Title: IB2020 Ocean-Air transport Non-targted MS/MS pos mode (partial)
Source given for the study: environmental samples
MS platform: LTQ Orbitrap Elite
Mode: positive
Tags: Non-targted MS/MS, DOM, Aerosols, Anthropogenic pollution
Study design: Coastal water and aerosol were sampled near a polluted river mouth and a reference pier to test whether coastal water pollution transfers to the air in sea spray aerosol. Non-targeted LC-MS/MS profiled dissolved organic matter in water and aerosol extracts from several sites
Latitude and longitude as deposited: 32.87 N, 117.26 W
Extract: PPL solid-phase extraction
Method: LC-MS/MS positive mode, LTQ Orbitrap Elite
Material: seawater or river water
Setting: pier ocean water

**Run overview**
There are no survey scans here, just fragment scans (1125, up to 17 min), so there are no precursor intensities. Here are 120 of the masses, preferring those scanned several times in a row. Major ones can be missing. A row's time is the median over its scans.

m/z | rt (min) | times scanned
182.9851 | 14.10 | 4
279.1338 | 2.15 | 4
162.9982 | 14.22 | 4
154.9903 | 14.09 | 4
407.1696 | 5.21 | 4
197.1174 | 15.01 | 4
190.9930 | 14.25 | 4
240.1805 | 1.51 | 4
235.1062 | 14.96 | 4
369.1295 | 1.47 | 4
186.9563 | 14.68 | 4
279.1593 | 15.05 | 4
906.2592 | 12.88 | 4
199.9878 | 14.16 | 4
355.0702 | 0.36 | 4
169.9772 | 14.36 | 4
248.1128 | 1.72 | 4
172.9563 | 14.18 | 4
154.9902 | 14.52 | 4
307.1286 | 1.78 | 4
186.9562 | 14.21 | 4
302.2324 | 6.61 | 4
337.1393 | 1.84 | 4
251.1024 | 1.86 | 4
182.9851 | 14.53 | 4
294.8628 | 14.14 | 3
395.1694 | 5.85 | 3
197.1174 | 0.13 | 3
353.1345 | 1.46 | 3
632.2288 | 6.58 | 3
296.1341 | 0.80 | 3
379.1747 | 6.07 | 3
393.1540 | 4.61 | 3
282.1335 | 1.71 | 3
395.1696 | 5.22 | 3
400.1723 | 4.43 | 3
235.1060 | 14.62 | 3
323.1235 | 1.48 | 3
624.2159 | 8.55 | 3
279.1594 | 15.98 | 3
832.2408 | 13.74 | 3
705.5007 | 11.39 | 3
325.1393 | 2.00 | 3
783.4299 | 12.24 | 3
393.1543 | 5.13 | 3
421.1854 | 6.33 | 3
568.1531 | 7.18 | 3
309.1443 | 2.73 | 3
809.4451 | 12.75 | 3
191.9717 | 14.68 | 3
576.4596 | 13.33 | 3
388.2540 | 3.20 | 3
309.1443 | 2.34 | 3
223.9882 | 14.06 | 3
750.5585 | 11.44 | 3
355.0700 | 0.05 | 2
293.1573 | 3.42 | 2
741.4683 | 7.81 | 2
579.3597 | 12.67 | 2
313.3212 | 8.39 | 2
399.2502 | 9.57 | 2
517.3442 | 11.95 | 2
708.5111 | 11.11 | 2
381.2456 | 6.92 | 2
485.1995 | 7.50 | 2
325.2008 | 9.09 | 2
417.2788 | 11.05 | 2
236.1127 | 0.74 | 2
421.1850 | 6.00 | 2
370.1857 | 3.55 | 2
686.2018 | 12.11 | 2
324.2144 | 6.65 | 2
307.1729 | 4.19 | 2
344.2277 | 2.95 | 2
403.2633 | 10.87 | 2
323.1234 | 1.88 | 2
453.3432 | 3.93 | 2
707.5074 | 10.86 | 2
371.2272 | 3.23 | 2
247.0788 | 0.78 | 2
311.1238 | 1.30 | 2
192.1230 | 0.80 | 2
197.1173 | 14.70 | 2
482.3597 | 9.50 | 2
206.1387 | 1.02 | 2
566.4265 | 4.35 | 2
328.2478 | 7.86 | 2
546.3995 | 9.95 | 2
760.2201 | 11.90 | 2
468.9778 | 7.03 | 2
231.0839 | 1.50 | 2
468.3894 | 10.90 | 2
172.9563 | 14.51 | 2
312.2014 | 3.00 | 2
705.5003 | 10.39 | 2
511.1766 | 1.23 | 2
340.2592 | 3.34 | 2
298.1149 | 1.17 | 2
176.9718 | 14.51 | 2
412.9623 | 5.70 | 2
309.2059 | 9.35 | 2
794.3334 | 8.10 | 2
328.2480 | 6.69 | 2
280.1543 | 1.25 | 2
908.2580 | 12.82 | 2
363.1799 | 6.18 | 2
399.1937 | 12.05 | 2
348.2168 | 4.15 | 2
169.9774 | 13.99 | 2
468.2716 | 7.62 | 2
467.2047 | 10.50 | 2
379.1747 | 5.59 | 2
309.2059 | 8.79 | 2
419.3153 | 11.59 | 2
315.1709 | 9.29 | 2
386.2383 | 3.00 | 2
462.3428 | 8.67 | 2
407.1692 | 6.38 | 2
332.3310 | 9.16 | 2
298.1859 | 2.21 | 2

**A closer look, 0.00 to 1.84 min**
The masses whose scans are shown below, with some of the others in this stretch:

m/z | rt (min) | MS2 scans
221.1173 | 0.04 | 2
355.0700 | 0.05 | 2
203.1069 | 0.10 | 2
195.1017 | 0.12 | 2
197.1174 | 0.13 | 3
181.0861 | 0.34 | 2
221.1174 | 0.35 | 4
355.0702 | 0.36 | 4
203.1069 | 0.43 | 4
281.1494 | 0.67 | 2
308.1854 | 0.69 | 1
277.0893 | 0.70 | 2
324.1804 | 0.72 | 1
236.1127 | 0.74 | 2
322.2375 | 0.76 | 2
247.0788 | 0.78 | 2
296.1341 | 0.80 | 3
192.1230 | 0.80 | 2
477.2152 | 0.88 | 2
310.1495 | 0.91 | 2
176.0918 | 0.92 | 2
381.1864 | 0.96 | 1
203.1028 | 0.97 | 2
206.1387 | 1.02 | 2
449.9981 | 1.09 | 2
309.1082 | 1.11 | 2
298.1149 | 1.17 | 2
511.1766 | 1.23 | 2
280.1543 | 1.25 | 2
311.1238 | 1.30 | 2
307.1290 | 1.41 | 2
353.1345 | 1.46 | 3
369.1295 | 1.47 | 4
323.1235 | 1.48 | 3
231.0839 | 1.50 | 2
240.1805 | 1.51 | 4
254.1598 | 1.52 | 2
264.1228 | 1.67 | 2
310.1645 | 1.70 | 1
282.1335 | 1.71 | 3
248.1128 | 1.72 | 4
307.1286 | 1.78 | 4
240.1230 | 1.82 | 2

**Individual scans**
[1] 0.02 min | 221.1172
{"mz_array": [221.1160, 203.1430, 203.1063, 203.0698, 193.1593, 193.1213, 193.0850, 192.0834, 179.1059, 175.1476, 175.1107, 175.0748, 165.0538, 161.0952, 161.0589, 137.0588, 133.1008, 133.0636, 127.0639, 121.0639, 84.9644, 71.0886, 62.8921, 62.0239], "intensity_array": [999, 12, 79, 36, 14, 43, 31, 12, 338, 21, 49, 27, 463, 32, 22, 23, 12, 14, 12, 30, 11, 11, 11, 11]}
Ion formula C13H17O3+; adduct and structure open.
Fragment ions: 121.0639 C8H9O+; 137.0588 C8H9O2+ (loss of C5H8O); 161.0589 C10H9O2+ (loss of C3H8O); 161.0952 C11H13O+ (loss of C2H4O2); 165.0538 C9H9O3+ (loss of C4H8); 175.0748 C11H11O2+ (loss of C2H6O); 175.1107 C12H15O+ (loss of CH2O2); 179.1059 C11H15O2+ (loss of C2H2O); 193.0850 C11H13O3+ (loss of C2H4); 193.1213 C12H17O2+ (loss of CO); 203.1063 C13H15O2+ (loss of H2O); 221.1160 C13H17O3+ precursor

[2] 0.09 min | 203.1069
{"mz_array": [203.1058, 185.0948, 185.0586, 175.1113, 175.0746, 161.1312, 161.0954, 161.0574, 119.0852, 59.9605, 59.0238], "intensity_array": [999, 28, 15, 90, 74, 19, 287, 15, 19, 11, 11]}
Ion formula C13H15O2+; adduct and structure open.
Fragment ions: 119.0852 C9H11+ (loss of C4H4O2); 161.0954 C11H13O+ (loss of C2H2O); 175.0746 C11H11O2+ (loss of C2H4); 175.1113 C12H15O+ (loss of CO); 185.0948 C13H13O+ (loss of H2O); 203.1058 C13H15O2+ precursor

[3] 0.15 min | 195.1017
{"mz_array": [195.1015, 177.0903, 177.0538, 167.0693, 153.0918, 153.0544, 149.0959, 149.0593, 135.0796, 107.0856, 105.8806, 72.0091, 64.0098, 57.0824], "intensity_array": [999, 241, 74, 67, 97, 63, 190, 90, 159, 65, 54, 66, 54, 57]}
C11H15O3+; most likely C11H14O3 as [M+H]+. No structure assigned.
Fragment ions: 107.0856 C8H11+ (loss of C3H4O3); 135.0796 C9H11O+ (loss of C2H4O2); 149.0593 C9H9O2+ (loss of C2H6O); 149.0959 C10H13O+ (loss of CH2O2); 153.0544 C8H9O3+ (loss of C3H6); 167.0693 C9H11O3+ (loss of C2H4); 177.0903 C11H13O2+ (loss of H2O); 195.1015 C11H15O3+ precursor

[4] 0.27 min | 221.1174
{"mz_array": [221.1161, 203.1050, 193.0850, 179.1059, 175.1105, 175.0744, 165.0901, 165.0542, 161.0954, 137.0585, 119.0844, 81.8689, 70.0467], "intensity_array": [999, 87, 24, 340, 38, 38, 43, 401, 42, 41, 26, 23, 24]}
Ion formula C13H17O3+; adduct and structure open.
Fragment ions: 119.0844 C9H11+; 137.0585 C8H9O2+ (loss of C5H8O); 161.0954 C11H13O+ (loss of C2H4O2); 165.0542 C9H9O3+ (loss of C4H8); 165.0901 C10H13O2+ (loss of C3H4O); 175.0744 C11H11O2+ (loss of C2H6O); 175.1105 C12H15O+ (loss of CH2O2); 179.1059 C11H15O2+ (loss of C2H2O); 193.0850 C11H13O3+ (loss of C2H4); 203.1050 C13H15O2+ (loss of H2O); 221.1161 C13H17O3+ precursor

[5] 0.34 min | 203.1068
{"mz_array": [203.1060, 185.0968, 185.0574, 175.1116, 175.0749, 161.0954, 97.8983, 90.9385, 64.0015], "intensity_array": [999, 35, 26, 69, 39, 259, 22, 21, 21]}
Ion formula C13H15O2+; adduct and structure open.
Fragment ions: 161.0954 C11H13O+ (loss of C2H2O); 175.0749 C11H11O2+ (loss of C2H4); 175.1116 C12H15O+ (loss of CO); 203.1060 C13H15O2+ precursor

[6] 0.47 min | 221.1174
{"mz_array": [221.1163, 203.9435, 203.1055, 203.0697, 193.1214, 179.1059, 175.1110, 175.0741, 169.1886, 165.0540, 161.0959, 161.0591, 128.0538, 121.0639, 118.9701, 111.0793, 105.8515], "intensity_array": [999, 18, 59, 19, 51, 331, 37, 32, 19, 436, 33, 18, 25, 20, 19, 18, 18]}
Ion formula C13H17O3+; adduct and structure open.
Fragment ions: 111.0793 C7H11O+; 121.0639 C8H9O+; 161.0591 C10H9O2+ (loss of C3H8O); 161.0959 C11H13O+ (loss of C2H4O2); 165.0540 C9H9O3+ (loss of C4H8); 175.0741 C11H11O2+ (loss of C2H6O); 175.1110 C12H15O+ (loss of CH2O2); 179.1059 C11H15O2+ (loss of C2H2O); 193.1214 C12H17O2+ (loss of CO); 203.1055 C13H15O2+ (loss of H2O); 221.1163 C13H17O3+ precursor

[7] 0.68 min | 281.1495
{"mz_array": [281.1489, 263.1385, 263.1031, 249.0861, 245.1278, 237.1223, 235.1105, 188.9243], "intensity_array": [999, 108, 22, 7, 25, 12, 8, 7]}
Ion formula C14H21N2O4+; adduct and structure open.
Structure candidates for C14H20N2O4 [M+H]+, most likely first: NCCCC(NC(Cc1ccccc1)C(=O)O)C(=O)O, p=0.08; 2,5-bis(propylamino)terephthalic acid, CCCNc1cc(C(=O)O)c(NCCC)cc1C(=O)O, p=0.08; other, p=0.84
Fragment ions: 237.1223 C12H17N2O3+ (loss of C2H4O); 245.1278 C14H17N2O2+ (loss of 2 H2O); 263.1385 C14H19N2O3+ (loss of H2O); 281.1489 C14H21N2O4+ precursor

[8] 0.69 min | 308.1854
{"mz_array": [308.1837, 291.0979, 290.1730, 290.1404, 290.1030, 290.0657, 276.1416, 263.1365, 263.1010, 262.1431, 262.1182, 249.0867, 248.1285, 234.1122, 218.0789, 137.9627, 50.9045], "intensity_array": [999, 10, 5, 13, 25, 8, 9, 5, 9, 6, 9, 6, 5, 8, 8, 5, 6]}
Best ion formula, uncertain: C17H26NO4+.

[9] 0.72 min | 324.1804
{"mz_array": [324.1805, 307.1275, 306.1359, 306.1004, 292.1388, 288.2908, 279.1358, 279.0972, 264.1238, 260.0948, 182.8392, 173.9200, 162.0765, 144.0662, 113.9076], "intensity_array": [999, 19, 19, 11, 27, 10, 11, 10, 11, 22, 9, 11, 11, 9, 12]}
Best ion formula, uncertain: C17H26NO5+. This spectrum alone may not be enough to confirm it.

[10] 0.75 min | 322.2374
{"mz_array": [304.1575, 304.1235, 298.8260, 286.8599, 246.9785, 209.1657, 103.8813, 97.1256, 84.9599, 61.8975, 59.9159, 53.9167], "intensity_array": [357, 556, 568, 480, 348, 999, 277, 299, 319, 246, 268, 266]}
Best ion formula, uncertain: C19H32NO3+. A better scan would help confirm this.

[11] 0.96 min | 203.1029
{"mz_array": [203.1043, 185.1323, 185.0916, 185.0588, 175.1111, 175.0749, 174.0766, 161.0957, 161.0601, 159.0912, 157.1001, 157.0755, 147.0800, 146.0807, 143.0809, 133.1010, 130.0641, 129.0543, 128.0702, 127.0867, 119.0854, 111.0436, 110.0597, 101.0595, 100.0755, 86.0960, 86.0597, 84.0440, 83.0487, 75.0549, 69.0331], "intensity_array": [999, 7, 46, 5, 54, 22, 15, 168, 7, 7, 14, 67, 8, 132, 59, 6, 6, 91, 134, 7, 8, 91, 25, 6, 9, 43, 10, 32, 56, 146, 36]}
Losses from the precursor: H2O to 185.0916, C2H4O2 to 143.0809, C2H5NO2 to 128.0702. Small ions: 174.0766 C8H8N5+, 157.0755 C10H9N2+, 146.0807 C6H12NO3+, 143.0809 C6H11N2O2+, 129.0543 C6H9O3+, 128.0702 C6H10NO2+, 111.0436 C6H7O2+, 110.0597 C6H8NO+, 100.0755 C5H10NO+, 86.0960 C5H12N+, 86.0597 C4H8NO+, 84.0440 C4H6NO+, 83.0487 C5H7O+, 75.0549 C2H7N2O+, 69.0331 C4H5O+. No formula scored well. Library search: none.

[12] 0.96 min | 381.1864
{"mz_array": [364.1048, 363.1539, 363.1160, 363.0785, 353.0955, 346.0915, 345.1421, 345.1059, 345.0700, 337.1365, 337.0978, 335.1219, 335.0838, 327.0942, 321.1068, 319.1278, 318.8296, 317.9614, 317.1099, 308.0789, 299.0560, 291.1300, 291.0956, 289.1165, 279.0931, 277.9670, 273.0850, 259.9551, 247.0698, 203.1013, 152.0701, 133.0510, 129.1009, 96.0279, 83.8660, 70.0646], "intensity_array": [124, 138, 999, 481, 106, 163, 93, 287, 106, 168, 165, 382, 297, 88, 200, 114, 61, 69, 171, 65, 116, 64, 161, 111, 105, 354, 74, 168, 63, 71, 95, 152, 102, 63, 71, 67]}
Small ions: 152.0701 C8H10NO2+, 70.0646 C4H8N+. No formula scored well. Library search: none.

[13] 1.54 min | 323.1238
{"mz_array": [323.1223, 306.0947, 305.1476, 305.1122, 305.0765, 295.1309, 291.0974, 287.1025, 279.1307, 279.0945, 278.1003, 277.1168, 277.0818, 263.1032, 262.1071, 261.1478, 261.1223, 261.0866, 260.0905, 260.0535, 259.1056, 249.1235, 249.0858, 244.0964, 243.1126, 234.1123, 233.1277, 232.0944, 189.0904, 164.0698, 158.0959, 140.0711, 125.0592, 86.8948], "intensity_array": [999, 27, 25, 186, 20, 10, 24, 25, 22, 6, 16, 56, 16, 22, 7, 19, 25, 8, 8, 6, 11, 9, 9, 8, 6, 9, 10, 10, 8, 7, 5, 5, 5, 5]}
Ion formula C15H19N2O6+; adduct and structure open.
Fragment ions: 189.0904 C12H13O2+; 233.1277 C13H17N2O2+ (loss of C2H2O4); 234.1123 C13H16NO3+ (loss of C2H3NO3); 244.0964 C14H14NO3+ (loss of CH5NO3); 249.0858 C12H13N2O4+ (loss of C3H6O2); 260.0905 C14H14NO4+ (loss of CH5NO2); 261.0866 C13H13N2O4+ (loss of C2H6O2); 261.1223 C14H17N2O3+ (loss of CH2O3); 277.1168 C14H17N2O4+ (loss of CH2O2); 278.1003 C14H16NO5+ (loss of CH3NO); 305.1122 C15H17N2O5+ (loss of H2O); 323.1223 C15H19N2O6+ precursor

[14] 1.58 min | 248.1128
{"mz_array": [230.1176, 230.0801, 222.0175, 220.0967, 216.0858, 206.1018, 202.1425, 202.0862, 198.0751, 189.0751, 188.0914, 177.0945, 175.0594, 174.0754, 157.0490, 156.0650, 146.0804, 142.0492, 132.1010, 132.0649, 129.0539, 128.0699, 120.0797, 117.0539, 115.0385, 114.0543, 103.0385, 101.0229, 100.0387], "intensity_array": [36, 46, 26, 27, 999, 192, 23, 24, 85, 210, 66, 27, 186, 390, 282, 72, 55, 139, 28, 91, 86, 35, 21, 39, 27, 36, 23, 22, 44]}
C10H18NO6+; most likely C10H17NO6 as [M+H]+. No structure assigned. Class: Carboxylic acids and derivatives.
Fragment ions: 100.0387 C4H6NO2+; 129.0539 C6H9O3+; 132.0649 C5H10NO3+; 142.0492 C6H8NO3+; 146.0804 C6H12NO3+; 156.0650 C7H10NO3+ (loss of C3H8O3); 157.0490 C7H9O4+ (loss of C3H9NO2); 174.0754 C7H12NO4+ (loss of C3H6O2); 175.0594 C7H11O5+ (loss of C3H7NO); 188.0914 C8H14NO4+ (loss of C2H4O2); 189.0751 C8H13O5+ (loss of C2H5NO); 198.0751 C9H12NO4+; 206.1018 C8H16NO5+ (loss of C2H2O); 216.0858 C9H14NO5+ (loss of CH4O)

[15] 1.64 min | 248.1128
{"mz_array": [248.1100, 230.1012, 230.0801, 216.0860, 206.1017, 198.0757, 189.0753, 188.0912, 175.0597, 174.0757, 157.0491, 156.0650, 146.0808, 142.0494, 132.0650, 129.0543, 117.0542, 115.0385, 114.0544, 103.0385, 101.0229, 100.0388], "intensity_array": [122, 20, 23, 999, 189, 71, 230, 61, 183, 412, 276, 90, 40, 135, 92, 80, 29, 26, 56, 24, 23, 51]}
C10H18NO6+; most likely C10H17NO6 as [M+H]+. No structure assigned. Class: Carboxylic acids and derivatives.
Fragment ions: 100.0388 C4H6NO2+; 114.0544 C5H8NO2+; 129.0543 C6H9O3+; 132.0650 C5H10NO3+; 142.0494 C6H8NO3+; 146.0808 C6H12NO3+; 156.0650 C7H10NO3+ (loss of C3H8O3); 157.0491 C7H9O4+ (loss of C3H9NO2); 174.0757 C7H12NO4+ (loss of C3H6O2); 175.0597 C7H11O5+ (loss of C3H7NO); 188.0912 C8H14NO4+ (loss of C2H4O2); 189.0753 C8H13O5+ (loss of C2H5NO); 198.0757 C9H12NO4+; 206.1017 C8H16NO5+ (loss of C2H2O); 216.0860 C9H14NO5+ (loss of CH4O); 248.1100 C10H18NO6+ precursor

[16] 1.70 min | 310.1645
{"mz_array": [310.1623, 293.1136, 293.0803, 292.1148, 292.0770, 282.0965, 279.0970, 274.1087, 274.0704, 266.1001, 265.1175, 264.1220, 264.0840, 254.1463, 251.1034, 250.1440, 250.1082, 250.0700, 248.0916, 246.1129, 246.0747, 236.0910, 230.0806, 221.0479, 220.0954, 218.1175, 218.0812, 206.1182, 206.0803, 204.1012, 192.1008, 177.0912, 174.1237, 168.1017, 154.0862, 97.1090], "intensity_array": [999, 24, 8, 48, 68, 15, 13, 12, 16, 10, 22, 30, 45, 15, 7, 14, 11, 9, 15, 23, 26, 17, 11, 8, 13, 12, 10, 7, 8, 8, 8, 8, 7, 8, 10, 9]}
Losses from the precursor: C2H6O to 264.1220. Small ions: 168.1017 C9H14NO2+. No formula scored well. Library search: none.

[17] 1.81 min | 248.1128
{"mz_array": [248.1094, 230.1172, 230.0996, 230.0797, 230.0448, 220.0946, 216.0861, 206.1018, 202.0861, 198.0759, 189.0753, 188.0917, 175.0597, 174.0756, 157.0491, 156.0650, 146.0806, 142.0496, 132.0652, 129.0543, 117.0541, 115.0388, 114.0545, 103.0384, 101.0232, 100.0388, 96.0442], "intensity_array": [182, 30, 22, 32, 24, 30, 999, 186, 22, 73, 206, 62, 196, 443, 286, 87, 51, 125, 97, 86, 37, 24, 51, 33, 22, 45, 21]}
C10H18NO6+; most likely C10H17NO6 as [M+H]+. No structure assigned. Class: Carboxylic acids and derivatives.
Fragment ions: 100.0388 C4H6NO2+; 114.0545 C5H8NO2+; 129.0543 C6H9O3+; 132.0652 C5H10NO3+; 142.0496 C6H8NO3+; 146.0806 C6H12NO3+; 156.0650 C7H10NO3+ (loss of C3H8O3); 157.0491 C7H9O4+ (loss of C3H9NO2); 174.0756 C7H12NO4+ (loss of C3H6O2); 175.0597 C7H11O5+ (loss of C3H7NO); 188.0917 C8H14NO4+ (loss of C2H4O2); 189.0753 C8H13O5+ (loss of C2H5NO); 198.0759 C9H12NO4+; 206.1018 C8H16NO5+ (loss of C2H2O); 216.0861 C9H14NO5+ (loss of CH4O); 248.1094 C10H18NO6+ precursor

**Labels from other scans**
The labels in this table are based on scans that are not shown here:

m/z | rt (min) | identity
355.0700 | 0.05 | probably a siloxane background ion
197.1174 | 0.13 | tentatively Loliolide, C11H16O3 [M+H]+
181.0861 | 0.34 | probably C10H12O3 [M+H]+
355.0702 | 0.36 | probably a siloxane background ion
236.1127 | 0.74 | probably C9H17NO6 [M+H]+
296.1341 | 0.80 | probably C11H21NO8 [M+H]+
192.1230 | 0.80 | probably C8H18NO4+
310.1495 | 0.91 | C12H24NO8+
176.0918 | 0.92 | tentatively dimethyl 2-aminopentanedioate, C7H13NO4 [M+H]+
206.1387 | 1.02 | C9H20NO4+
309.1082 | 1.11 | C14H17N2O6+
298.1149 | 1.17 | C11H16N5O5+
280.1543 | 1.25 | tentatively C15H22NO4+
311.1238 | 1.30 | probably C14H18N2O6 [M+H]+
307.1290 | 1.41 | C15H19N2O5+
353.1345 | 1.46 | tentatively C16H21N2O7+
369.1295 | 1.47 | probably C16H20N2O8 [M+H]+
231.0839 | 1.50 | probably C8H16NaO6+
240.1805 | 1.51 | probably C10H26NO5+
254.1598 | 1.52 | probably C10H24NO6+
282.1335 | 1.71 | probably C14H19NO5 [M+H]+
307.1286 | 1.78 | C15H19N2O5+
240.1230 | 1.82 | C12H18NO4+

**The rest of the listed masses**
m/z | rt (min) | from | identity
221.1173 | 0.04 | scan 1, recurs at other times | C13H17O3+ (perhaps background, or a peak's tail)
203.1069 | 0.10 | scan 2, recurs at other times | C13H15O2+ (perhaps background, or a peak's tail)
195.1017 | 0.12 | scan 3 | probably C11H14O3 [M+H]+
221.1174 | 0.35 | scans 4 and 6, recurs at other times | C13H17O3+ (perhaps background, or a peak's tail)
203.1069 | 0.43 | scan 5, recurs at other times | C13H15O2+ (perhaps background, or a peak's tail)
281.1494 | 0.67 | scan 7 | C14H21N2O4+
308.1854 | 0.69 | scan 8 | tentatively C17H26NO4+
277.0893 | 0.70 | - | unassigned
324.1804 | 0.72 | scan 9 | tentatively C17H26NO5+
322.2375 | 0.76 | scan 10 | tentatively C19H32NO3+
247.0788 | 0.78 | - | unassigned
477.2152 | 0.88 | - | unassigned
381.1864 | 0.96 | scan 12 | unassigned
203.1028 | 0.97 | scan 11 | unassigned
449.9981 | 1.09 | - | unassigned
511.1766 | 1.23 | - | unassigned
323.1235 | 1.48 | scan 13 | C15H19N2O6+
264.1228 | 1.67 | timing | probably [M+H-H2O]+ of the molecule that gives 282.1335 (C14H19NO5)
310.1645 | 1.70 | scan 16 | unassigned
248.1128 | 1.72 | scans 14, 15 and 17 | probably C10H17NO6 [M+H]+

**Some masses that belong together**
- At 1.71 min, 2 masses probably come from one molecule, C14H19NO5: 282.1335 [M+H]+ and 264.1228 [M+H-H2O]+.